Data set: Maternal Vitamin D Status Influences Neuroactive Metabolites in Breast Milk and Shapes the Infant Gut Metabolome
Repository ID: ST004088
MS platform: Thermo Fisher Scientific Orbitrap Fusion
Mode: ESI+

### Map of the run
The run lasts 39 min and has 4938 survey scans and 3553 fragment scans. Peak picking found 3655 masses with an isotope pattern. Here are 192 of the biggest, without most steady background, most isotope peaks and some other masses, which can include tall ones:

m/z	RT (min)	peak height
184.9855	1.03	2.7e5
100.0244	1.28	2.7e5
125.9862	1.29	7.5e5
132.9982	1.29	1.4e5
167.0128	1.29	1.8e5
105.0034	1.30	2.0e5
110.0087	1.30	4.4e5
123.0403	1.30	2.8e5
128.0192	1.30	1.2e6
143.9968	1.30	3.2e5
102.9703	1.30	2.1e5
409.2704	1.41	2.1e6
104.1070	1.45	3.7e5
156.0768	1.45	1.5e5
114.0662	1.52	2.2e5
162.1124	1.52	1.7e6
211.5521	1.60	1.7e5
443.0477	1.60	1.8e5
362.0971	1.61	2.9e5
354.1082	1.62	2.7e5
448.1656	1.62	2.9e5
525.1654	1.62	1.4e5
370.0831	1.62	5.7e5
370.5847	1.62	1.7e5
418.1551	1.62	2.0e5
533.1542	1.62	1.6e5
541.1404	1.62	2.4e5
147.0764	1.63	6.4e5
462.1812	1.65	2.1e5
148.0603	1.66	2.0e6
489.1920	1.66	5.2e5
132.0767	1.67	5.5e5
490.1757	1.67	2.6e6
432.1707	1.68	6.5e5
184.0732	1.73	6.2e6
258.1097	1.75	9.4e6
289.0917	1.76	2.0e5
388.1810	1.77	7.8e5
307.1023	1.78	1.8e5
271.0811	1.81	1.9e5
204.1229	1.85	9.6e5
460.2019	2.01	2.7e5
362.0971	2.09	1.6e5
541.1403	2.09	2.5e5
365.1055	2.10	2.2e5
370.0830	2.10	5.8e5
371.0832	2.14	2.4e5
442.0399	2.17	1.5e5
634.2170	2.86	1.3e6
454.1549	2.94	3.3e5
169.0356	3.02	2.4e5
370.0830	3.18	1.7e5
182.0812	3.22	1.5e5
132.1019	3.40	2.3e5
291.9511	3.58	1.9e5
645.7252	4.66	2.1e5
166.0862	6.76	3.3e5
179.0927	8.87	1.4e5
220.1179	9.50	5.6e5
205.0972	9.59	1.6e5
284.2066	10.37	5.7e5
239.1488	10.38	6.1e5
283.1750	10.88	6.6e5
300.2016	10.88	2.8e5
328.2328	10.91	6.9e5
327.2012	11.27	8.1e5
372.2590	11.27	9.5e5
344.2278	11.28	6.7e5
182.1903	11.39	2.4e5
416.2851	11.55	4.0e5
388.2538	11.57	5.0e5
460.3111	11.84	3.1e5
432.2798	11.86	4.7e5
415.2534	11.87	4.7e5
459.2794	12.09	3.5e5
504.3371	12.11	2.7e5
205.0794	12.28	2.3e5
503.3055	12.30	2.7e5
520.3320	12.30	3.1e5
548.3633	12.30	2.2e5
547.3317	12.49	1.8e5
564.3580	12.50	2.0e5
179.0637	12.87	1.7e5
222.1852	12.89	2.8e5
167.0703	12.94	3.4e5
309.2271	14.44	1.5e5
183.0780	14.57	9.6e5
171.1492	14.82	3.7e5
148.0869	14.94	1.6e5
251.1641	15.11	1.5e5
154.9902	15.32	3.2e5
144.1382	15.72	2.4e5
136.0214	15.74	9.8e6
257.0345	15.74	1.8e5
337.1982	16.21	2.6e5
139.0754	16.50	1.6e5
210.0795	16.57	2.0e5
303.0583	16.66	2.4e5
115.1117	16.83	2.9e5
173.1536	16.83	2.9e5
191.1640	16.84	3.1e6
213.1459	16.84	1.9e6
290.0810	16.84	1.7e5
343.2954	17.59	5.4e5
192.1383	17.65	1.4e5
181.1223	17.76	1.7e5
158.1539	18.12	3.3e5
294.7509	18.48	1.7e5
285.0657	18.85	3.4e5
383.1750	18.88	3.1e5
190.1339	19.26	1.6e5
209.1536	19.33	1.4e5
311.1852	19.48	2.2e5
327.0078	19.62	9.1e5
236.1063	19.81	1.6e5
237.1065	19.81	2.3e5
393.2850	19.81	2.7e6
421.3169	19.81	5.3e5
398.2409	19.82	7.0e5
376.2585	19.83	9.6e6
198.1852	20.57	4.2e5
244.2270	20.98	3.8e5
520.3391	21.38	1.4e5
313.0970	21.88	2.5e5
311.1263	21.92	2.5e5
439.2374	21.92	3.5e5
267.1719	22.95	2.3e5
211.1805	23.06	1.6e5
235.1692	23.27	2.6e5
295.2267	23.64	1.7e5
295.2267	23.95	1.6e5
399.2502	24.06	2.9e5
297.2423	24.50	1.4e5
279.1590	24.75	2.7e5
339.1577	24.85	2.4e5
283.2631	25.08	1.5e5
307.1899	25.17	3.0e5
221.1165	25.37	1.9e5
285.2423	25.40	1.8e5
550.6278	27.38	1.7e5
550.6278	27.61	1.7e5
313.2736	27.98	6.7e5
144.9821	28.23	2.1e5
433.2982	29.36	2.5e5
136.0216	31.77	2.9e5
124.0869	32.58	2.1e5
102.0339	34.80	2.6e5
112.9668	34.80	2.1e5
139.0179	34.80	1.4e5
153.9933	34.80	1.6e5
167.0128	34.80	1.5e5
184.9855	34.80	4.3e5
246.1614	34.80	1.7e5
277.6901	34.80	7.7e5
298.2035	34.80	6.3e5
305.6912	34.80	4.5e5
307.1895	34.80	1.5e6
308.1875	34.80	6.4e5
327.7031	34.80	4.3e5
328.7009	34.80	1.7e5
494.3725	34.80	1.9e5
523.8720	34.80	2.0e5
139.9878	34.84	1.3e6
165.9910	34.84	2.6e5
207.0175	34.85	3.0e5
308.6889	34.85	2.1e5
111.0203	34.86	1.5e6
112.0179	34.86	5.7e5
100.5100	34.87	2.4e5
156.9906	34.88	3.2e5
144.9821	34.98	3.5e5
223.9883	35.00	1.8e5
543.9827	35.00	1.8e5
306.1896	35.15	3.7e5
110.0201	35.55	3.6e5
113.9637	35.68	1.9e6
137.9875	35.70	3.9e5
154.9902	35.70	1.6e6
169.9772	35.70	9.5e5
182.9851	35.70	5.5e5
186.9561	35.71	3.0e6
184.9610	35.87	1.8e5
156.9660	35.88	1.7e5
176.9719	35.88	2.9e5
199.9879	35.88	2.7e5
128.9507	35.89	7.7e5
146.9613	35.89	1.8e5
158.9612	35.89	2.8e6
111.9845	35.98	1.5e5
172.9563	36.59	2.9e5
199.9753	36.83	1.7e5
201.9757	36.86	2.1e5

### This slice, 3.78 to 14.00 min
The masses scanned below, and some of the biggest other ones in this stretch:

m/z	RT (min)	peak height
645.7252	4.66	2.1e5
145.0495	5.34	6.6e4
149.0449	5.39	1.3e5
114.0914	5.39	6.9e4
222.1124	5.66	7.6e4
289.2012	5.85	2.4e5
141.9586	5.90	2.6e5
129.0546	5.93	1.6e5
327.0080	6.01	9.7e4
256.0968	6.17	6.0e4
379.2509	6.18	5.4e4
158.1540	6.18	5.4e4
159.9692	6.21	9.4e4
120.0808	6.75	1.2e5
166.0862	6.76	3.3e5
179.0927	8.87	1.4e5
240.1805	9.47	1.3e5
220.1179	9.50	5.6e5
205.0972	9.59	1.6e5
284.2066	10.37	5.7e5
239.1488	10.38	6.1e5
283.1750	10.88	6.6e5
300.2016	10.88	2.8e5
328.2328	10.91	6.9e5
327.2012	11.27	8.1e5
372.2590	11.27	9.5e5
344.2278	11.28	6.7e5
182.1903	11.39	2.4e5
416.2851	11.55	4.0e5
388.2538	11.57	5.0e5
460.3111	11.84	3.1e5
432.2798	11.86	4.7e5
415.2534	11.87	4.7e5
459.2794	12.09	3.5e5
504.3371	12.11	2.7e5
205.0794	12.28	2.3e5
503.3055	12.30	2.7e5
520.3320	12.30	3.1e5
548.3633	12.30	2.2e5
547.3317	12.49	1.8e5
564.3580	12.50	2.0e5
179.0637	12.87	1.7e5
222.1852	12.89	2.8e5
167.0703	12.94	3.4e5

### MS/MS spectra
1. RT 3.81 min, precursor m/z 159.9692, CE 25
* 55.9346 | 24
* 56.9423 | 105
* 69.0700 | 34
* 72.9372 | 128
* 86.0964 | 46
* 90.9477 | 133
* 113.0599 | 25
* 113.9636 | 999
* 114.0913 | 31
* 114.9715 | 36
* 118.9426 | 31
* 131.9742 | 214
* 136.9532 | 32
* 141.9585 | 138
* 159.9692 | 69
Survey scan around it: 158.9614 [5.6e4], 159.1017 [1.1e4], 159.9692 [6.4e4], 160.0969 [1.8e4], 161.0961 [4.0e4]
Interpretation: Likely inorganic or metal-containing ion.

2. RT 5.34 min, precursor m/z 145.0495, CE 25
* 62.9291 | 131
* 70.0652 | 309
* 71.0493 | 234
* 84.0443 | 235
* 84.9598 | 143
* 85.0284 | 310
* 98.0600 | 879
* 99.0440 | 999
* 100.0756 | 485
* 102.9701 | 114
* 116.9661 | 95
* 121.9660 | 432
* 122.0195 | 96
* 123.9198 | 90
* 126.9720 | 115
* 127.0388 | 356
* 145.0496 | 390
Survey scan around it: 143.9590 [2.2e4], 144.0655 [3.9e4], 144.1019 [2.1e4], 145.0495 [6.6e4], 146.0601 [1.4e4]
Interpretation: Mass differences fit H2O to 127.0388, CH2O2 to 99.0440, C2H4O2 to 85.0284, C2H2O3 to 71.0493. Low-mass fragments fit 127.0388 C6H7O3+, 99.0440 C5H7O2+, 85.0284 C4H5O2+, 84.0443 C4H6NO+, 71.0493 C4H7O+. Possible markers: 84.0443 (glutamate or glutamine fragment).

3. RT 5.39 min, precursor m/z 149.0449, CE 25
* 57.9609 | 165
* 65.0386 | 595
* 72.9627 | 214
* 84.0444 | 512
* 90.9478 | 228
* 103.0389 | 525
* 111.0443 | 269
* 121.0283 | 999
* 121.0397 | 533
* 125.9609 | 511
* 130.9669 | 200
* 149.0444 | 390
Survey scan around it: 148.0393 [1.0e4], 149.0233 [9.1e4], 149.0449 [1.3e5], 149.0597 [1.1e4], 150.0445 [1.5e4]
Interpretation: Mass differences fit CH2O2 to 103.0389. Low-mass fragments fit 111.0443 C6H7O2+, 103.0389 C4H7O3+, 84.0444 C4H6NO+. Possible markers: 84.0444 (glutamate or glutamine fragment). The spectrum may be mixed.

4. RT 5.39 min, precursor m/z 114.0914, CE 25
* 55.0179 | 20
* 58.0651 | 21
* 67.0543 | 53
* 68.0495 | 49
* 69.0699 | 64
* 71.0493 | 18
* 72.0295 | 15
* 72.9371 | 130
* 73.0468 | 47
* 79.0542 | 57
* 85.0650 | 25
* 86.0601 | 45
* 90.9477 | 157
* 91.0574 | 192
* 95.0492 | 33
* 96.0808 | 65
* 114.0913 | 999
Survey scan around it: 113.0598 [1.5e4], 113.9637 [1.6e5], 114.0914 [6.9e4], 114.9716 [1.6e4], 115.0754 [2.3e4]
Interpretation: Ion C6H12NO+, likely [M+H]+ of C6H11NO; structure open. The spectrum may be mixed.

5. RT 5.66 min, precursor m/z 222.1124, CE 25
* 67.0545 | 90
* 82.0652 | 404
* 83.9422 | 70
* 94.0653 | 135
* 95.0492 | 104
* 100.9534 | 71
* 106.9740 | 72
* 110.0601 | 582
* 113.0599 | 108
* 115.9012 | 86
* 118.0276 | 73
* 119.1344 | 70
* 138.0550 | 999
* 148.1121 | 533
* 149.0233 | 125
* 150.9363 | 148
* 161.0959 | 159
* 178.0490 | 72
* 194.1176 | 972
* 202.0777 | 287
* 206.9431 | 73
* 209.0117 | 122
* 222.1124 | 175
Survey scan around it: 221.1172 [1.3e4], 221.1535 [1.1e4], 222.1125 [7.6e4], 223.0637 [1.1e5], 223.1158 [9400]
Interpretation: Ion C12H16NO3+, likely [M+H]+ of C12H15NO3; structure open.
Candidates for C12H15NO3 [M+H]+, with the chance of each: CCC(C)C1C(=O)OCc2ccc(C=O)n21 0.23 | Cc1ccc(C=O)n1C1C(=O)OC(C)C1C (in silico) 0.03 | something else 0.74
Annotated peaks: 67.0545: C5H7+ | 82.0652: C5H8N+ | 94.0653: C6H8N+ | 95.0492: C6H7O+ | 110.0601: C6H8NO+ | 113.0599: C6H9O2+ | 138.0550: C7H8NO2+ (C5H8O lost) | 148.1121: C10H14N+ (C2H2O3 lost) | 149.0233: C8H5O3+ (C4H11N lost) | 161.0959: C11H13O+ (CH3NO2 lost) | 178.0490: C9H8NO3+ (C3H8 lost) | 194.1176: C11H16NO2+ (CO lost) | 222.1124: C12H16NO3+ precursor

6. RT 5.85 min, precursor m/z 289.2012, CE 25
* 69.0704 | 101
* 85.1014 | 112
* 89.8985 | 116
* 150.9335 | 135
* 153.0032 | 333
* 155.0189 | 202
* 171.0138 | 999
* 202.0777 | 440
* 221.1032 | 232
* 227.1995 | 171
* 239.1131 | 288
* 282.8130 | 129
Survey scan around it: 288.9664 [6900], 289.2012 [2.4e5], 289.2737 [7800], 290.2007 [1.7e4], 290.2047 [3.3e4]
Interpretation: Low-mass fragments fit 85.1014 C6H13+, 69.0704 C5H9+.

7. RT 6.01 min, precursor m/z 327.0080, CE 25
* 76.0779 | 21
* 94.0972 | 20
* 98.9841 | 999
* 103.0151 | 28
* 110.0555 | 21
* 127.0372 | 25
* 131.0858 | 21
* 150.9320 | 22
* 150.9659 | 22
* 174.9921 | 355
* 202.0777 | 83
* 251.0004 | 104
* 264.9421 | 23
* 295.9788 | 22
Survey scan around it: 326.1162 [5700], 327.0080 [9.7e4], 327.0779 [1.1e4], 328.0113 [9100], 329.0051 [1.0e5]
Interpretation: Best ion formula, uncertain: C9H19Cl3O4P+. This spectrum alone may not be enough to confirm it.

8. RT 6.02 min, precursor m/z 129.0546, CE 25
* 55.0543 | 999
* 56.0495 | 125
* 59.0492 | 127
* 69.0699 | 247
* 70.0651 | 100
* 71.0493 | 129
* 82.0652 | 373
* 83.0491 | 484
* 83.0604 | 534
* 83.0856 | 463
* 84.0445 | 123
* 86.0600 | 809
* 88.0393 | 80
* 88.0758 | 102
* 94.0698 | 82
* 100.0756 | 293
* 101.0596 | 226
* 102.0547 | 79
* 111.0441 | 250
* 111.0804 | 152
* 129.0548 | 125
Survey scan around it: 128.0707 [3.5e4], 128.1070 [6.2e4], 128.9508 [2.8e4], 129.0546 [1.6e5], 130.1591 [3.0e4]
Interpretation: Mass differences fit H2O to 111.0441, CO to 101.0596, CH2O2 to 83.0491, C2H2O3 to 55.0543. Low-mass fragments fit 111.0441 C6H7O2+, 101.0596 C5H9O2+, 88.0393 C3H6NO2+, 84.0445 C4H6NO+, 83.0604 C4H7N2+, 83.0491 C5H7O+, 71.0493 C4H7O+, 69.0699 C5H9+, 59.0492 C3H7O+, 56.0495 C3H6N+, 55.0543 C4H7+.

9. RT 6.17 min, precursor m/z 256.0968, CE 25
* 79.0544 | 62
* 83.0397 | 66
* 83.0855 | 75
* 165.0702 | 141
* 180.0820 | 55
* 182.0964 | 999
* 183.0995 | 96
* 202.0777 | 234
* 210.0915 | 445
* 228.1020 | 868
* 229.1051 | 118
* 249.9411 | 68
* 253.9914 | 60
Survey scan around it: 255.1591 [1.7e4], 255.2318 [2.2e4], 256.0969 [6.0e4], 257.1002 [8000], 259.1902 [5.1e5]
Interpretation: Ion C15H14NO3+, likely [M+H]+ of C15H13NO3; structure open.
Candidates for C15H13NO3 [M+H]+, with the chance of each: O=Cc1ccc2n1C(Cc1ccccc1)C(=O)OC2 0.18 | something else 0.82
Annotated peaks: 79.0544: C6H7+ | 165.0702: C13H9+ (C2H5NO3 lost) | 182.0964: C13H12N+ (C2H2O3 lost) | 210.0915: C14H12NO+ (CH2O2 lost) | 228.1020: C14H14NO2+ (CO lost)

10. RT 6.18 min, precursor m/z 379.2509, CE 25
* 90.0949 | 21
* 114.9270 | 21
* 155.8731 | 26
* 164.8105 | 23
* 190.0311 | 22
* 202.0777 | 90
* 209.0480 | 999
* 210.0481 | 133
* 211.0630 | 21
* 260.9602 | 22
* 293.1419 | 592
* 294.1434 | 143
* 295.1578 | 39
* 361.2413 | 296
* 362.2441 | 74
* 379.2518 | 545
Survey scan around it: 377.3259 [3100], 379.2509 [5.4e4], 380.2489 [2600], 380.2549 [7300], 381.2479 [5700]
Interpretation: Mass differences fit H2O to 361.2413. Formula candidates: C19H39O5S+, score 0.88. The first would be C19H38O5S as [M+H]+. Under C19H39O5S+: assigned product ions: 361.2413 C19H37O4S+, 293.1419 C13H25O5S+, 209.0480 C7H13O5S+.

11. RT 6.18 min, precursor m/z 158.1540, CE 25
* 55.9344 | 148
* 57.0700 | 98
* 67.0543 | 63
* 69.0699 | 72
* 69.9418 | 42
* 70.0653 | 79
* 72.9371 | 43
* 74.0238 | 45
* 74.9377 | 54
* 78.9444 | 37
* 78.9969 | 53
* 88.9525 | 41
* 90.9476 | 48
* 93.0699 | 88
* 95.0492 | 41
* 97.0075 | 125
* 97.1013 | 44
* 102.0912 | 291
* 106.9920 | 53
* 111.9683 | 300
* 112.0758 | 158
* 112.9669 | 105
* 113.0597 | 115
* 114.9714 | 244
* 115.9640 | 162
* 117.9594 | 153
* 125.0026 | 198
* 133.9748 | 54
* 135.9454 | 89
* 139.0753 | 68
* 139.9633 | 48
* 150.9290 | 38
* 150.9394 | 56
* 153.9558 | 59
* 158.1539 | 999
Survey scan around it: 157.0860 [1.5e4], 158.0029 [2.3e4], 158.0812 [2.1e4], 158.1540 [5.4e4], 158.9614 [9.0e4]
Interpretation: Best ion formula, uncertain: C9H20NO+. Some main peaks are unassigned, so the spectrum may be mixed. The spectrum may be mixed.

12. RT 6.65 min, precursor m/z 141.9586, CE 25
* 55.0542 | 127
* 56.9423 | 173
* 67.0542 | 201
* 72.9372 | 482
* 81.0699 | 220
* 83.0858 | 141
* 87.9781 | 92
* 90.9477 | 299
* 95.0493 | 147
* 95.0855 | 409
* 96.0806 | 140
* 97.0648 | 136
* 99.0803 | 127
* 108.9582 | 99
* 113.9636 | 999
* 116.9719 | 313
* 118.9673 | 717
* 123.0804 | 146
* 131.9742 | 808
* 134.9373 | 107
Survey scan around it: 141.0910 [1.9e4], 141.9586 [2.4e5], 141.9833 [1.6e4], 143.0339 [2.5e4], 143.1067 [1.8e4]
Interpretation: Likely inorganic or metal-containing ion.

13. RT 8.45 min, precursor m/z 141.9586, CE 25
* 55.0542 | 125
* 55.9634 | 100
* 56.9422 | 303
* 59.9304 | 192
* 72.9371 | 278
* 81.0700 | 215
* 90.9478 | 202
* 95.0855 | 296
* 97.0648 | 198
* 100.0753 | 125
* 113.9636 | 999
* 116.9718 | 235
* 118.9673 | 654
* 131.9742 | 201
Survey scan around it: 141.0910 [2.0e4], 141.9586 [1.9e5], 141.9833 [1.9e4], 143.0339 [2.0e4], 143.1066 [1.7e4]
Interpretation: Likely inorganic or metal-containing ion.

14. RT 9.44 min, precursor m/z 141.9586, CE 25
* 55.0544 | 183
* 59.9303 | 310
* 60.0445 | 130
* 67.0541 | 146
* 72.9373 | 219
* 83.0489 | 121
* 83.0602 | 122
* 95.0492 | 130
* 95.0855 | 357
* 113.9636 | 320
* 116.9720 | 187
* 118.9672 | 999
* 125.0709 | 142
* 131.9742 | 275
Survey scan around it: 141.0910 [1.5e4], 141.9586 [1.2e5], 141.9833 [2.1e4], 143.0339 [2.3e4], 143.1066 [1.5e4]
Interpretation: Likely inorganic or metal-containing ion.

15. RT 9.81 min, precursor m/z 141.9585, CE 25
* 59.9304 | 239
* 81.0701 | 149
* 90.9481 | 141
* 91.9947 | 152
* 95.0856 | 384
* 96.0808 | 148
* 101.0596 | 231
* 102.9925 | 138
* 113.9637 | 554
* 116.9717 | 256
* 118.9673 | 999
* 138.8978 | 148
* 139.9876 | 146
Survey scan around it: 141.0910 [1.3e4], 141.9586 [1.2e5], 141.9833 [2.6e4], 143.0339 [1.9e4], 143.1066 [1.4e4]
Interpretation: Likely inorganic or metal-containing ion.

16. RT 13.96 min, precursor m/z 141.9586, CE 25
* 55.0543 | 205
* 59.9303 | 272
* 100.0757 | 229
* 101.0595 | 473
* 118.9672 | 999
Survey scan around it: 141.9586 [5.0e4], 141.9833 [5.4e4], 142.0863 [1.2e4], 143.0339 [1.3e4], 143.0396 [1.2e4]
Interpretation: No confident match or formula. The spectrum may be mixed.

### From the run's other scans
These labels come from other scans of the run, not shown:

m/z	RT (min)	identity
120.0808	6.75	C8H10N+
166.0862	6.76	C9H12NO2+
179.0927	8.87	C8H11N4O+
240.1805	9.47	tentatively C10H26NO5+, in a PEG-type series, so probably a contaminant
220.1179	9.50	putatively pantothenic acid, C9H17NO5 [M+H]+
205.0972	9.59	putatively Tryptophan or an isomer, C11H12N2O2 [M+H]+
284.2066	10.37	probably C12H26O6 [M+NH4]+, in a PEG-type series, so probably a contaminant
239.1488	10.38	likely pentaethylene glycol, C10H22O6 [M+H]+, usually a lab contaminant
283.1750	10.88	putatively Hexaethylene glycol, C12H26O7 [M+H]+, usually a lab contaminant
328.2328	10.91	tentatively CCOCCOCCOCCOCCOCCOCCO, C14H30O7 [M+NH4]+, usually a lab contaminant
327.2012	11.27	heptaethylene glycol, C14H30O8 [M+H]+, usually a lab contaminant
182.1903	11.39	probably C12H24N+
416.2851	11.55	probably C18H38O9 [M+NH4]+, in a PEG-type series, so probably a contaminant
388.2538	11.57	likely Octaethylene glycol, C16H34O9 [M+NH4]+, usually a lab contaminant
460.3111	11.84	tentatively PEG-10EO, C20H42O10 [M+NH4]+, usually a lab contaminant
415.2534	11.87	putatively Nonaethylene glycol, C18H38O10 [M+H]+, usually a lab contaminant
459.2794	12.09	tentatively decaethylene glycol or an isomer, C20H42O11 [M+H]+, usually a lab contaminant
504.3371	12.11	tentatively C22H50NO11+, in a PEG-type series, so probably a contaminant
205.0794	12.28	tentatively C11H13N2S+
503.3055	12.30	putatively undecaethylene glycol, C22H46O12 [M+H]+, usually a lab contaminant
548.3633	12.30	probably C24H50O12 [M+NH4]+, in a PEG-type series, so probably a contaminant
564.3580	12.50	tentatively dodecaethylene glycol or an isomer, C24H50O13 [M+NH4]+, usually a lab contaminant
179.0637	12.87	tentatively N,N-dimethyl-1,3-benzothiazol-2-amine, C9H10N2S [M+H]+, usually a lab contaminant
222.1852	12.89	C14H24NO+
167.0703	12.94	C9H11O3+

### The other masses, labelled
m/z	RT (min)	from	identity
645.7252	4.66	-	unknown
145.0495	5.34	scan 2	unknown
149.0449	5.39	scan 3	unknown
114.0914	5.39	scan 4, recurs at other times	probably C6H11NO [M+H]+ (the spectrum may be mixed) (perhaps background, or a peak's tail)
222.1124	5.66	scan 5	probably C12H15NO3 [M+H]+
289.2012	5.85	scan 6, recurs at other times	unknown (perhaps background, or a peak's tail)
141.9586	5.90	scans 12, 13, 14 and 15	probably an inorganic or metal-containing ion
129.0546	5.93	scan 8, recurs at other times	unknown (perhaps background, or a peak's tail)
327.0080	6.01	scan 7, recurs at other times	tentatively C9H19Cl3O4P+ (perhaps background, or a peak's tail)
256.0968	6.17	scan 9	probably C15H13NO3 [M+H]+
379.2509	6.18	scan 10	unknown
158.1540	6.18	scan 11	tentatively C9H20NO+ (the spectrum may be mixed)
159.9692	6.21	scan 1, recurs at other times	probably an inorganic or metal-containing ion (perhaps background, or a peak's tail)
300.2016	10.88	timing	probably [M+NH4]+ of the molecule that gives 283.1750 (putatively Hexaethylene glycol), usually a lab contaminant
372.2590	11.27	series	probably an ethoxylated polymer, in a series with steps of C2H4O
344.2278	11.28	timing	probably [M+NH4]+ of the molecule that gives 327.2012 (heptaethylene glycol), usually a lab contaminant
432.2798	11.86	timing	probably [M+NH4]+ of the molecule that gives 415.2534 (putatively Nonaethylene glycol), usually a lab contaminant
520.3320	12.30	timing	probably [M+NH4]+ of the molecule that gives 503.3055 (putatively undecaethylene glycol), usually a lab contaminant
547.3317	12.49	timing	probably [M+H]+ of the molecule that gives 564.3580 (tentatively dodecaethylene glycol or an isomer), usually a lab contaminant

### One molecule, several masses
- At 10.88 min, 2 masses probably come from one molecule, putatively Hexaethylene glycol (C12H26O7), usually a lab contaminant: 283.1750 [M+H]+ and 300.2016 [M+NH4]+.
- At 11.27 min, 2 masses probably come from one molecule, heptaethylene glycol (C14H30O8), usually a lab contaminant: 327.2012 [M+H]+ and 344.2278 [M+NH4]+.
- At 11.87 min, 2 masses probably come from one molecule, putatively Nonaethylene glycol (C18H38O10), usually a lab contaminant: 415.2534 [M+H]+ and 432.2798 [M+NH4]+.
- At 12.30 min, 2 masses probably come from one molecule, putatively undecaethylene glycol (C22H46O12), usually a lab contaminant: 503.3055 [M+H]+ and 520.3320 [M+NH4]+.
- At 12.50 min, 2 masses probably come from one molecule, tentatively dodecaethylene glycol or an isomer (C24H50O13), usually a lab contaminant: 564.3580 [M+NH4]+ and 547.3317 [M+H]+.